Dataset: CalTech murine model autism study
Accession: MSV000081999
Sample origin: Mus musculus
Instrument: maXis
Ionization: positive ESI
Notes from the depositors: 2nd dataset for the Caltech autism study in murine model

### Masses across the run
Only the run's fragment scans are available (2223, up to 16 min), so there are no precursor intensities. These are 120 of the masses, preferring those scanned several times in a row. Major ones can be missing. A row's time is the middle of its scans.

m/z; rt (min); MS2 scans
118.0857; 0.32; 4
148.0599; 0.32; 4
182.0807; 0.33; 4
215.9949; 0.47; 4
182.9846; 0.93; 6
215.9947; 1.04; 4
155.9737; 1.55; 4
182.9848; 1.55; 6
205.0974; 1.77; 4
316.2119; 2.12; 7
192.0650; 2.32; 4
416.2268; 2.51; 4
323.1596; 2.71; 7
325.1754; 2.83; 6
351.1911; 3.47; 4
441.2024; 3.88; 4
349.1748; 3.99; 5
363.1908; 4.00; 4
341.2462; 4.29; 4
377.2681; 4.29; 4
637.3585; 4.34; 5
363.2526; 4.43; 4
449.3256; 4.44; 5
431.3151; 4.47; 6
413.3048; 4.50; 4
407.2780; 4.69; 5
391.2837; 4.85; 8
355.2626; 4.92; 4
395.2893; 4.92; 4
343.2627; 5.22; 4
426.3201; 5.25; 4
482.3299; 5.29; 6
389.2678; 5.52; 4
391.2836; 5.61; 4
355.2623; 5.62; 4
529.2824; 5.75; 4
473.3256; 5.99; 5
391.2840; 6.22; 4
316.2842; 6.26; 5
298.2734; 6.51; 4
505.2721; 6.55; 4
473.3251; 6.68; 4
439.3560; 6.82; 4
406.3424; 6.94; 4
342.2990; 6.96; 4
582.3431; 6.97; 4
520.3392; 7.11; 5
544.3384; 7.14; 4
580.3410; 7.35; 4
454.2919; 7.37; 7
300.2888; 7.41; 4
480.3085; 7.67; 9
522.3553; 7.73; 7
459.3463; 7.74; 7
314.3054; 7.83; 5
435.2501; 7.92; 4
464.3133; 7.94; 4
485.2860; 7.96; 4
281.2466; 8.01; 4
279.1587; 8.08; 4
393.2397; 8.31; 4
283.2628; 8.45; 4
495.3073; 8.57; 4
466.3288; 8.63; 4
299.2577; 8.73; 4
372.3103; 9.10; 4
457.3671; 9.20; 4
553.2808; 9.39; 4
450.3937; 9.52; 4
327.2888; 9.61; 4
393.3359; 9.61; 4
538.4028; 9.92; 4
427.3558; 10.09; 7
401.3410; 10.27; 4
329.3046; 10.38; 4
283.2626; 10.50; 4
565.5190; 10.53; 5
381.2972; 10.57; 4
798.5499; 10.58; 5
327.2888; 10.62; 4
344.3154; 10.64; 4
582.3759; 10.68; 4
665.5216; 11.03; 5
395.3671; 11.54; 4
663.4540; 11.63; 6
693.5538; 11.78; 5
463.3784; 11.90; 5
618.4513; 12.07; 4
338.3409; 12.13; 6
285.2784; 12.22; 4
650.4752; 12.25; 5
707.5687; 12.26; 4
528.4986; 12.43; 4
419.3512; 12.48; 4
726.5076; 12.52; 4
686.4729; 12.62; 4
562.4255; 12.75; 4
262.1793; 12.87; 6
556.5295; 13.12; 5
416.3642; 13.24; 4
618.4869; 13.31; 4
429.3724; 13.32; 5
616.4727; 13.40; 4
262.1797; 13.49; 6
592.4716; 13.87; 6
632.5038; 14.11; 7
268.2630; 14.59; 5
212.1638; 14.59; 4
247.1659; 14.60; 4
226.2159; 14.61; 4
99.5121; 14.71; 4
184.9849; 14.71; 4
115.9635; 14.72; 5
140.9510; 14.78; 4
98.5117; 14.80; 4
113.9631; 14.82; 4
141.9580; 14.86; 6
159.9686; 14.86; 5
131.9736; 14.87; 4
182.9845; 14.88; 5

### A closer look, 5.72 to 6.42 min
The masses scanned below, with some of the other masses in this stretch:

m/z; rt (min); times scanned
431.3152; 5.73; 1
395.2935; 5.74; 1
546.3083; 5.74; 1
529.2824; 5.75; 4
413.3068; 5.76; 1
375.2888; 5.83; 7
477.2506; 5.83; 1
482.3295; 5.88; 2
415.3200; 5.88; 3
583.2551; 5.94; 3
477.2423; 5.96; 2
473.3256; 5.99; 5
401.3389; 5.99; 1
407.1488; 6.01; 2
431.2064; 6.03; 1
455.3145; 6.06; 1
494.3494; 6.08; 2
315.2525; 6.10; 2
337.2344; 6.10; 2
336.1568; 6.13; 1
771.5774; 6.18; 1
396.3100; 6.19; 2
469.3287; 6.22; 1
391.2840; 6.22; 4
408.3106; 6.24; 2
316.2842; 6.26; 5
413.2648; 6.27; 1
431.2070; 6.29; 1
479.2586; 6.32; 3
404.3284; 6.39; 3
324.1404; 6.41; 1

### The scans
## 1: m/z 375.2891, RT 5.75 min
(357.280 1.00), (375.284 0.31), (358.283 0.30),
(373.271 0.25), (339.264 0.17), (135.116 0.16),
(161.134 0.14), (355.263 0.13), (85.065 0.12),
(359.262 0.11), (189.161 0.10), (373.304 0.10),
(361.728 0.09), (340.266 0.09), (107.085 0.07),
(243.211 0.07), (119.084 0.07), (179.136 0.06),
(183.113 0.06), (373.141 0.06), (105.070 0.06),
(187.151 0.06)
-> Ion formula C24H39O3+; adduct and structure open.

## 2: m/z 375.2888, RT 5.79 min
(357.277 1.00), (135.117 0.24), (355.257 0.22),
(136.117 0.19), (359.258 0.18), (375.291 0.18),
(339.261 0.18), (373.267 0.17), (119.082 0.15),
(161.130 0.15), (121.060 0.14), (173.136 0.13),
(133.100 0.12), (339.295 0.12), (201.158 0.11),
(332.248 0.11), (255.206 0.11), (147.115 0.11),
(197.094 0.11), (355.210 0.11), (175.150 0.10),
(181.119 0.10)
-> Ion formula C24H39O3+; adduct and structure open. Some main peaks are unassigned, so the spectrum may be mixed.

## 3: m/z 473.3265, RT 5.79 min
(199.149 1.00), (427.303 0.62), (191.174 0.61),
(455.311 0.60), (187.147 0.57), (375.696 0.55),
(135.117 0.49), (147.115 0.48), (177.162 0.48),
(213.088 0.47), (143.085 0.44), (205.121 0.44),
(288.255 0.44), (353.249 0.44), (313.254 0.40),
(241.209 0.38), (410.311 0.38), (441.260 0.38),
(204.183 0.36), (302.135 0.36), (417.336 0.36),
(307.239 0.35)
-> Ion formula probably C29H45O5+. This scan alone may not settle the call.

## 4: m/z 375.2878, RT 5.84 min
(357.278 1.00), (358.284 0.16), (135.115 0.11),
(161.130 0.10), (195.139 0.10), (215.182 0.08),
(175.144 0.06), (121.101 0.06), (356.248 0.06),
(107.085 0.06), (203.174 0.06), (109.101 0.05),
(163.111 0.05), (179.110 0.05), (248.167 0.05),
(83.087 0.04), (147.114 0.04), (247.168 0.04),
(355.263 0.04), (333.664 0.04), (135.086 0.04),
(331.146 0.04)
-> Ion formula C24H39O3+; adduct and structure open. Likely class: Steroids and steroid derivatives.
Peak formulas, by exact mass:
  107.085: C8H11+
  109.101: C8H13+
  121.101: C9H13+
  163.111: C11H15O+
  247.168: C16H23O2+
  357.278: C24H37O2+ (H2O lost)
  358.284: C24H38O2+•

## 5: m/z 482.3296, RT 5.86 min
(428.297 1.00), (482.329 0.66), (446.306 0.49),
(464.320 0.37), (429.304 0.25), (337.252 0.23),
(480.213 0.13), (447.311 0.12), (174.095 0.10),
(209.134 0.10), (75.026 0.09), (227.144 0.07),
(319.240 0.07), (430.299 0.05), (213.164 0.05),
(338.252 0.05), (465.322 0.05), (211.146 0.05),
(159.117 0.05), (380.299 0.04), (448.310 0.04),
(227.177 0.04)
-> Tentatively CSCCNC(=O)CCC(C)C1CCC2C3C(O)CC4CC(O)CCC4(C)C3CC(O)C12C or a related isomer (C27H47NO4S, [M+H]+).
Ranked candidates for C27H47NO4S [M+H]+:
  CSCCNC(=O)CCC(C)C1CCC2C3C(O)CC4CC(O)CCC4(C)C3CC(O)C12C (0.41)
  CSCCNC(=O)CCC(C)C1CCC2C3C(O)C(O)C4CC(O)CCC4(C)C3CCC12C (0.12)
  not listed (0.47)
Peak formulas, by exact mass:
  75.026: C3H7S+
  159.117: C12H15+
  213.164: C16H21+
  319.240: C24H31+
  337.252: C24H33O+
  428.297: C27H42NOS+ (3 H2O lost)
  446.306: C27H44NO2S+ (2 H2O lost)
  482.329: C27H48NO4S+ precursor

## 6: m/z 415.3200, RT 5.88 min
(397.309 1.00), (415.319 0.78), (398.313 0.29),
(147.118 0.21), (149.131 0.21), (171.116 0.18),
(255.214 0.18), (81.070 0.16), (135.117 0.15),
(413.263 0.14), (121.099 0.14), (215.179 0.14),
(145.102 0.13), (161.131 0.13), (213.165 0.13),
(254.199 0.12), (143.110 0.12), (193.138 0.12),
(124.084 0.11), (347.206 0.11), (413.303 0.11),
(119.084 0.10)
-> Ion formula C27H43O3+; adduct and structure open.

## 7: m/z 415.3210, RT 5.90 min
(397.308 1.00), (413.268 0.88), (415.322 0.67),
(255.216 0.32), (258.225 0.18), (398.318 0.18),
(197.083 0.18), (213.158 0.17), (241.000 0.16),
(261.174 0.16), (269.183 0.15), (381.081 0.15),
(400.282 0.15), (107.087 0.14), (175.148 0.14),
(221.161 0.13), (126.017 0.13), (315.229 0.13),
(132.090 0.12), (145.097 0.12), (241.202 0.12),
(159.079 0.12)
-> Fragments with one fitting formula: 145.097 C6H13N2O2+.

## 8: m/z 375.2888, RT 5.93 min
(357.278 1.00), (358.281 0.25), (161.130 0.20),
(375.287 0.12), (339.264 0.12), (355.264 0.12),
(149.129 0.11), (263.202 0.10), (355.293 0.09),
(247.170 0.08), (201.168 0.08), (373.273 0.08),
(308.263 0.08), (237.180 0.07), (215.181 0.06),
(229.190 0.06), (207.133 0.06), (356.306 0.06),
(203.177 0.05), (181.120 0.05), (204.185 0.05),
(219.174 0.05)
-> Ion formula C24H39O3+; adduct and structure open. Likely class: Steroids and steroid derivatives.
Peak formulas, by exact mass:
  219.174: C15H23O+
  357.278: C24H37O2+ (H2O lost)
  375.287: C24H39O3+ precursor

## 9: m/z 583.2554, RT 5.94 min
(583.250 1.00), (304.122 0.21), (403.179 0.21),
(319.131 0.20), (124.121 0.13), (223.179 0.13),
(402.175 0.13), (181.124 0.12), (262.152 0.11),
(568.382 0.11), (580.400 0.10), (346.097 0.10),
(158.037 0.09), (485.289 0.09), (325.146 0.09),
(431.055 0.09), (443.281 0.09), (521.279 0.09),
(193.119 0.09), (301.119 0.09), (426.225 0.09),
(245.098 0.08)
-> Ion formula probably C33H35N4O6+. This scan alone may not settle the call.

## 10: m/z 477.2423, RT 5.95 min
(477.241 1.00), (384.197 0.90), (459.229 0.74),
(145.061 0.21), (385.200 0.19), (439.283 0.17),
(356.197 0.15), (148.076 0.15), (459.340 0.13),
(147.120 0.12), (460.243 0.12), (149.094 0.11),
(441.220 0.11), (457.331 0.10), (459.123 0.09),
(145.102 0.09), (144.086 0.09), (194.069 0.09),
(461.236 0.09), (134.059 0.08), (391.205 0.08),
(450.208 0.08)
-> Mass differences fit 2 H2O to 441.220. Fragments with one fitting formula: 145.061 C5H9N2O3+.

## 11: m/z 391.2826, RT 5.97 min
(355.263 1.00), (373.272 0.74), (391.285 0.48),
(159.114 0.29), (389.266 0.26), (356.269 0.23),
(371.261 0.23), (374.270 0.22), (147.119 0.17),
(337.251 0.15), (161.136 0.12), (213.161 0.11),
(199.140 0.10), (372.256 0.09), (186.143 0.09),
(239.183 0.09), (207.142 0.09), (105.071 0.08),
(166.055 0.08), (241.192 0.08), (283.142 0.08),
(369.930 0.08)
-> Ion formula C24H39O4+; adduct and structure open. Likely class: Steroids and steroid derivatives.
Peak formulas, by exact mass:
  337.251: C24H33O+ (3 H2O lost)
  355.263: C24H35O2+ (2 H2O lost)
  373.272: C24H37O3+ (H2O lost)
  391.285: C24H39O4+ precursor

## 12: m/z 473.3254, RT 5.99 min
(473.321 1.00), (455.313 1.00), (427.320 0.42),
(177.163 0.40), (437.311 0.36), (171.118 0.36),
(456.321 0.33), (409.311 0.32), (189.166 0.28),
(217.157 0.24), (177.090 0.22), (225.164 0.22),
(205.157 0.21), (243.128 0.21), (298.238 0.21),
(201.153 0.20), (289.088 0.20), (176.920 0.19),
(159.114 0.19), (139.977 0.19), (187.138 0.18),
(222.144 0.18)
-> Mass differences fit H2O to 455.313, CH2O2 to 427.320.

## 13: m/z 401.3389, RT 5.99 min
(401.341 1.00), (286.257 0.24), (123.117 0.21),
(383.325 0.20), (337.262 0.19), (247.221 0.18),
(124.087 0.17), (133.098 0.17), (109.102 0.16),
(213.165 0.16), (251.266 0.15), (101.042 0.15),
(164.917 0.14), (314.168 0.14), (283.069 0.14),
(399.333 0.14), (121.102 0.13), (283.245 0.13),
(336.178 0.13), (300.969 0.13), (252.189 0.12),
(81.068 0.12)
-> Ion formula probably C27H45O2+. This spectrum alone may not be enough to confirm it. Some main peaks are unassigned, so the spectrum may be mixed.

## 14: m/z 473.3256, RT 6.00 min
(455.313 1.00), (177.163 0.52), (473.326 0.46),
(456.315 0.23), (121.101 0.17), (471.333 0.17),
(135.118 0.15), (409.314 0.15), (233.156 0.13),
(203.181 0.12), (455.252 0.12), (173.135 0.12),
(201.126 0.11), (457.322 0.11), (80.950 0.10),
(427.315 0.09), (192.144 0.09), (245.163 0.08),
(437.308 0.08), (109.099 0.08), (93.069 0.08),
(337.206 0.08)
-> Ion formula C29H45O5+; adduct and structure open.
Peak formulas, by exact mass:
  93.069: C7H9+
  121.101: C9H13+
  177.163: C13H21+
  201.126: C14H17O+
  455.313: C29H43O4+ (H2O lost)
  473.326: C29H45O5+ precursor

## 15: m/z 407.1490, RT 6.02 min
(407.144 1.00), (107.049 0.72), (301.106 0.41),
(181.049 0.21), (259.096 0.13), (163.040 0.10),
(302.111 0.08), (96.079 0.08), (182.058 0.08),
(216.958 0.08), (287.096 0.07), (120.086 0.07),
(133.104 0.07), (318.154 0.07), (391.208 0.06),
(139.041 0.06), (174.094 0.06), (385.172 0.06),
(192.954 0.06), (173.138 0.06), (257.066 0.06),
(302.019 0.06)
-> Fragments with one fitting formula: 173.138 C7H17N4O+, 107.049 C7H7O+.

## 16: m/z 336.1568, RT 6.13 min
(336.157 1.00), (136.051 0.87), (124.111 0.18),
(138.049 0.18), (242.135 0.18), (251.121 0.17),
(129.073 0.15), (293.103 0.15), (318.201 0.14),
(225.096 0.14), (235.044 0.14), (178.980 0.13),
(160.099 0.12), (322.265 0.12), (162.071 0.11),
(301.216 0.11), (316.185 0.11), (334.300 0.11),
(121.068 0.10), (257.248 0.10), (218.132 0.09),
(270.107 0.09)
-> Fragments with one fitting formula: 124.111 C8H14N+.

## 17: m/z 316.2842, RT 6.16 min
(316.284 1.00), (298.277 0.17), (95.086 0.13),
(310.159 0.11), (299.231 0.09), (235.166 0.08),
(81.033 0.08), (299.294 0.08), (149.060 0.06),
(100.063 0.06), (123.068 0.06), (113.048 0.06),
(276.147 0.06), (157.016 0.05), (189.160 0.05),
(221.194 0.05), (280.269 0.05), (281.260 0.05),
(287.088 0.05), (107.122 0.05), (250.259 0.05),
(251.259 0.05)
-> Ion formula probably C18H38NO3+.

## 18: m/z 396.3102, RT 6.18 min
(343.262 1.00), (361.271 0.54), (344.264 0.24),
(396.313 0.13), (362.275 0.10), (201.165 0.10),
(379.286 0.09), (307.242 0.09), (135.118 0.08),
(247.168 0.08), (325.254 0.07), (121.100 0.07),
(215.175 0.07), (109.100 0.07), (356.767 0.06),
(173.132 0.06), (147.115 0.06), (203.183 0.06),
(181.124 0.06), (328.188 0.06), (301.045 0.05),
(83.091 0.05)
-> Ion formula C23H42NO4+; adduct and structure open. Likely class: Steroids and steroid derivatives.
Ranked candidates for C23H38O4 [M+NH4]+:
  CC(C(O)CO)C1CCC2C3CC(=O)C4CC(O)CCC4(C)C3CCC12C (0.10)
  not listed (0.90)
Peak formulas, by exact mass:
  121.100: C9H13+
  173.132: C13H17+
  307.242: C23H31+
  343.262: C23H35O2+ (2 H2O + NH3 lost)
  361.271: C23H37O3+ (H2O + NH3 lost)
  396.313: C23H42NO4+ precursor

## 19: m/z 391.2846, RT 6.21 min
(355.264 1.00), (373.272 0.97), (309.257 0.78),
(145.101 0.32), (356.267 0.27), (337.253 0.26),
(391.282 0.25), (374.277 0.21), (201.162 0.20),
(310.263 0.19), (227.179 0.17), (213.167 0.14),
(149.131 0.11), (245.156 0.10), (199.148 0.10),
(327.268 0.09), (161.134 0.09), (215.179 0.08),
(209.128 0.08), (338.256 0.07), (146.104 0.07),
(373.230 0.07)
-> [M+H]+ of C24H38O4; best candidate, uncertain: 12-Ketolithocholic acid, CC(CCC(=O)O)C1CCC2C3CCC4CC(O)CCC4(C)C3CC(=O)C12C.
Ranked candidates for C24H38O4 [M+H]+:
  12-Ketolithocholic acid, CC(CCC(=O)O)C1CCC2C3CCC4CC(O)CCC4(C)C3CC(=O)C12C (0.51)
  CC(CCC(=O)O)C1CCC2C3CCC4CCCCC4(C)C3C(=O)C(O)C12C (0.07)
  3beta-Hydroxy-11-oxo-5beta-cholan-24-oic Acid, CC(CCC(=O)O)C1CCC2C3CCC4CC(O)CCC4(C)C3C(=O)CC12C (0.04)
  3a,7k-chenodeoxy-cholic-acid, CC(CCC(=O)O)C1CCC2C3C(=O)CC4CC(O)CCC4(C)C3CCC12C (0.04)
  7beta-Hydroxy-12-oxo-5beta-cholan-24-oic Acid, CC(CCC(=O)O)C1CCC2C3C(O)CC4CCCCC4(C)C3CC(=O)C12C (0.04)
  not listed (0.30)
Peak formulas, by exact mass:
  145.101: C11H13+
  149.131: C11H17+
  215.179: C16H23+
  227.179: C17H23+
  309.257: C23H33+
  327.268: C23H35O+ (CH2O2 + H2O lost)
  337.253: C24H33O+ (3 H2O lost)
  373.272: C24H37O3+ (H2O lost)
  391.282: C24H39O4+ precursor

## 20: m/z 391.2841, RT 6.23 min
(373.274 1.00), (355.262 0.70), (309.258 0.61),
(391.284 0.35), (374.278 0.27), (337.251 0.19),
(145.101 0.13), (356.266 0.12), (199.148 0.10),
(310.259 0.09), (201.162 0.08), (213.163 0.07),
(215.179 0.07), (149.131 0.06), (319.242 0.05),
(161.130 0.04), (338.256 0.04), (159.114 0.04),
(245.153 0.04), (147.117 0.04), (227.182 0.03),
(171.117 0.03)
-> [M+H]+ of C24H38O4. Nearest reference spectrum 12-Ketolithocholic acid, CC(CCC(=O)O)C1CCC2C3CCC4CC(O)CCC4(C)C3CC(=O)C12C; the fit is partial, so an isomer is as likely.
Peak formulas, by exact mass:
  145.101: C11H13+
  149.131: C11H17+
  199.148: C15H19+
  201.162: C15H21+
  213.163: C16H21+
  215.179: C16H23+
  245.153: C16H21O2+
  309.258: C23H33+
  319.242: C24H31+
  337.251: C24H33O+ (3 H2O lost)
  355.262: C24H35O2+ (2 H2O lost)
  373.274: C24H37O3+ (H2O lost)
  391.284: C24H39O4+ precursor

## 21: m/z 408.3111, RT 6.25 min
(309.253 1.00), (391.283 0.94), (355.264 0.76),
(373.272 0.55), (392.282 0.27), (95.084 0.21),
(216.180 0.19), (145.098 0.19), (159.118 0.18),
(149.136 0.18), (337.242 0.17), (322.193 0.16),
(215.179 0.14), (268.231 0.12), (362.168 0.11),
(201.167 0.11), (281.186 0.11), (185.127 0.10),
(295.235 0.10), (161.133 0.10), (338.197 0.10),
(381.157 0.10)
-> Elutes with scan 19, and the two masses fit one molecule, C24H38O4, as [M+H]+ there and [M+NH4]+ here. The ion is then C24H42NO4+.

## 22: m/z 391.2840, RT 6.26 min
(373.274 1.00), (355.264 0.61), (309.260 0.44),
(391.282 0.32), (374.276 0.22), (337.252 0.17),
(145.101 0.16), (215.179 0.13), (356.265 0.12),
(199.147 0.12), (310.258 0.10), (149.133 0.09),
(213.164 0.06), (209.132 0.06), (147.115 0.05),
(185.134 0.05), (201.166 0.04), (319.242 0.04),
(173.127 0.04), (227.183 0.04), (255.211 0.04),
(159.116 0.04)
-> Ion formula C24H39O4+; adduct and structure open. This scan alone may not settle the call.
Peak formulas, by exact mass:
  145.101: C11H13+
  149.133: C11H17+
  199.147: C15H19+
  209.132: C16H17+
  213.164: C16H21+
  215.179: C16H23+
  319.242: C24H31+
  337.252: C24H33O+ (3 H2O lost)
  373.274: C24H37O3+ (H2O lost)
  391.282: C24H39O4+ precursor

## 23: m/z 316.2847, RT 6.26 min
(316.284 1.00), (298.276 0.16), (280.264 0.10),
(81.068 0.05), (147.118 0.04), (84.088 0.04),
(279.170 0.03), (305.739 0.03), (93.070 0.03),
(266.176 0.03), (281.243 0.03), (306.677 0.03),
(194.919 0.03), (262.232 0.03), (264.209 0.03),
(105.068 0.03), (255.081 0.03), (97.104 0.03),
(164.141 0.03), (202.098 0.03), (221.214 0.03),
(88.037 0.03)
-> Ion formula probably C18H38NO3+.

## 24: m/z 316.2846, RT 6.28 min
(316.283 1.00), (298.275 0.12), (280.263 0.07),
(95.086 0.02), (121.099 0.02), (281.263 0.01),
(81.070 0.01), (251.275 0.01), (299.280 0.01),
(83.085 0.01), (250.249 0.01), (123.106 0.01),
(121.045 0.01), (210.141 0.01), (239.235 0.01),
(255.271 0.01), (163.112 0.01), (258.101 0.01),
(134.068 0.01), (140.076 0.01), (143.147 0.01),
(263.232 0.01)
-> Likely formula C18H37NO3 ([M+H]+, ion C18H38NO3+).

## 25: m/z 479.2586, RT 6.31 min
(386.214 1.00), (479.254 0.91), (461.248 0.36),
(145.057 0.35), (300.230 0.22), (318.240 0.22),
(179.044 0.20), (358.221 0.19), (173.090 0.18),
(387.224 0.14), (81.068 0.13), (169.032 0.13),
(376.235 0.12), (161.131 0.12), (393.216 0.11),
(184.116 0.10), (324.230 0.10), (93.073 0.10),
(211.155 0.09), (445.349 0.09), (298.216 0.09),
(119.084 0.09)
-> Tentatively LTD4, CCCCCC=CCC=CC=CC=CC(SCC(N)C(=O)NCC(=O)O)C(O)CCCC(=O)O or a related isomer (C25H40N2O6S, [M+H-H2O]+). This scan alone may not settle the call.
Peak formulas, by exact mass:
  161.131: C12H17+
  169.032: C8H9O2S+
  179.044: C8H7N2O3+
  298.216: C20H28NO+
  300.230: C20H30NO+
  324.230: C22H30NO+
  376.235: C21H32N2O4+•
  386.214: C23H32NO2S+ (C2H7NO3 lost)
  393.216: C24H29N2O3+
  479.254: C25H39N2O5S+ precursor

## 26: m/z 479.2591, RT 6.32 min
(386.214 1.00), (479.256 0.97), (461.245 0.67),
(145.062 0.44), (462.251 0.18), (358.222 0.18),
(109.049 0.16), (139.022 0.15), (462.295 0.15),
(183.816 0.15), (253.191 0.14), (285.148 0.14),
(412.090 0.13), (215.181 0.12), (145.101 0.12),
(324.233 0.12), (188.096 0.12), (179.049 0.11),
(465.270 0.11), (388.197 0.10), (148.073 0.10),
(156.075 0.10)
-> Tentatively LTD4, CCCCCC=CCC=CC=CC=CC(SCC(N)C(=O)NCC(=O)O)C(O)CCCC(=O)O or a related isomer (C25H40N2O6S, [M+H-H2O]+). This scan alone may not settle the call.
Peak formulas, by exact mass:
  109.049: C3H9O4+
  145.101: C11H13+
  179.049: C13H7O+
  253.191: C14H25N2O2+
  324.233: C19H34NOS+
  358.222: C21H30N2O3+•
  386.214: C23H32NO2S+ (C2H7NO3 lost)
  461.245: C25H37N2O4S+ (H2O lost)
  479.256: C25H39N2O5S+ precursor

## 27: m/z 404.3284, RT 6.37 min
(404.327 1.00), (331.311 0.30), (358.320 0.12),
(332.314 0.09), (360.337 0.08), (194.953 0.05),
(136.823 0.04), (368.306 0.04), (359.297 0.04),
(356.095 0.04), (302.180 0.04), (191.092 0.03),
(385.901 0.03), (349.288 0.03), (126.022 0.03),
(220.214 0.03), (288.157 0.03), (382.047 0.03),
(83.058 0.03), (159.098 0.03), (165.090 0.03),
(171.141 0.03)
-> Ion formula probably C24H42N3O2+. This scan alone may not settle the call.
Peak formulas, by exact mass:
  165.090: C10H13O2+
  331.311: C22H39N2+ (C2H3NO2 lost)
  358.320: C23H40N3+ (CH2O2 lost)
  360.337: C23H42N3+ (CO2 lost)
  368.306: C24H38N3+ (2 H2O lost)
  404.327: C24H42N3O2+ precursor

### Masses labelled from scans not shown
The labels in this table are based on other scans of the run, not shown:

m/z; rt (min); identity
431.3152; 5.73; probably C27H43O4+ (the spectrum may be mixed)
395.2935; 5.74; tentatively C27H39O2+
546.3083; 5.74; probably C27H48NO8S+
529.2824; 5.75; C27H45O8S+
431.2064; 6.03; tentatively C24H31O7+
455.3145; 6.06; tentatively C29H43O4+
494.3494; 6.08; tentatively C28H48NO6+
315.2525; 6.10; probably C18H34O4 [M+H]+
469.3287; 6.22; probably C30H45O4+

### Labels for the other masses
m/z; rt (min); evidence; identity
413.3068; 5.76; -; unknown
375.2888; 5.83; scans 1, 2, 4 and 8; probably C24H39O3+
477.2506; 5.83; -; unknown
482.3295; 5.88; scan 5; tentatively CSCCNC(=O)CCC(C)C1CCC2C3C(O)CC4CC(O)CCC4(C)C3CC(O)C12C or an isomer, C27H47NO4S [M+H]+
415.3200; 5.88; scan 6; probably C27H43O3+
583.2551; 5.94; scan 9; tentatively C33H35N4O6+
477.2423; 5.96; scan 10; unknown
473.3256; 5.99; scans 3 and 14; tentatively C29H45O5+
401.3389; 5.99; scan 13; tentatively C27H45O2+ (the spectrum may be mixed)
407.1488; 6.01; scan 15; unknown
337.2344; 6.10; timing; probably [M+Na]+ of the molecule that gives 315.2525 (C18H34O4)
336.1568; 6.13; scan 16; unknown
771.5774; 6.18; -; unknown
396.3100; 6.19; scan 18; C23H42NO4+
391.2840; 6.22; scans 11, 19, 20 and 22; tentatively 12-Ketolithocholic acid, C24H38O4 [M+H]+
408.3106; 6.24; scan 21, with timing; probably [M+NH4]+ of the molecule that gives 391.2840 (tentatively 12-Ketolithocholic acid)
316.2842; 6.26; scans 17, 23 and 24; probably C18H37NO3 [M+H]+
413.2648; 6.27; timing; probably [M+Na]+ of the molecule that gives 391.2840 (tentatively 12-Ketolithocholic acid)
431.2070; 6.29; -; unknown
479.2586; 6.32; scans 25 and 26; tentatively LTD4 or an isomer, C25H40N2O6S [M+H-H2O]+
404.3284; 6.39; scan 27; tentatively C24H42N3O2+
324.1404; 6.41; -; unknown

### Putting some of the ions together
- At 6.10 min, 2 masses probably come from one molecule, C18H34O4: 315.2525 [M+H]+ and 337.2344 [M+Na]+.
- At 6.22 min, 3 masses probably come from one molecule, tentatively 12-Ketolithocholic acid (C24H38O4): 391.2840 [M+H]+, 413.2648 [M+Na]+ and 408.3106 [M+NH4]+.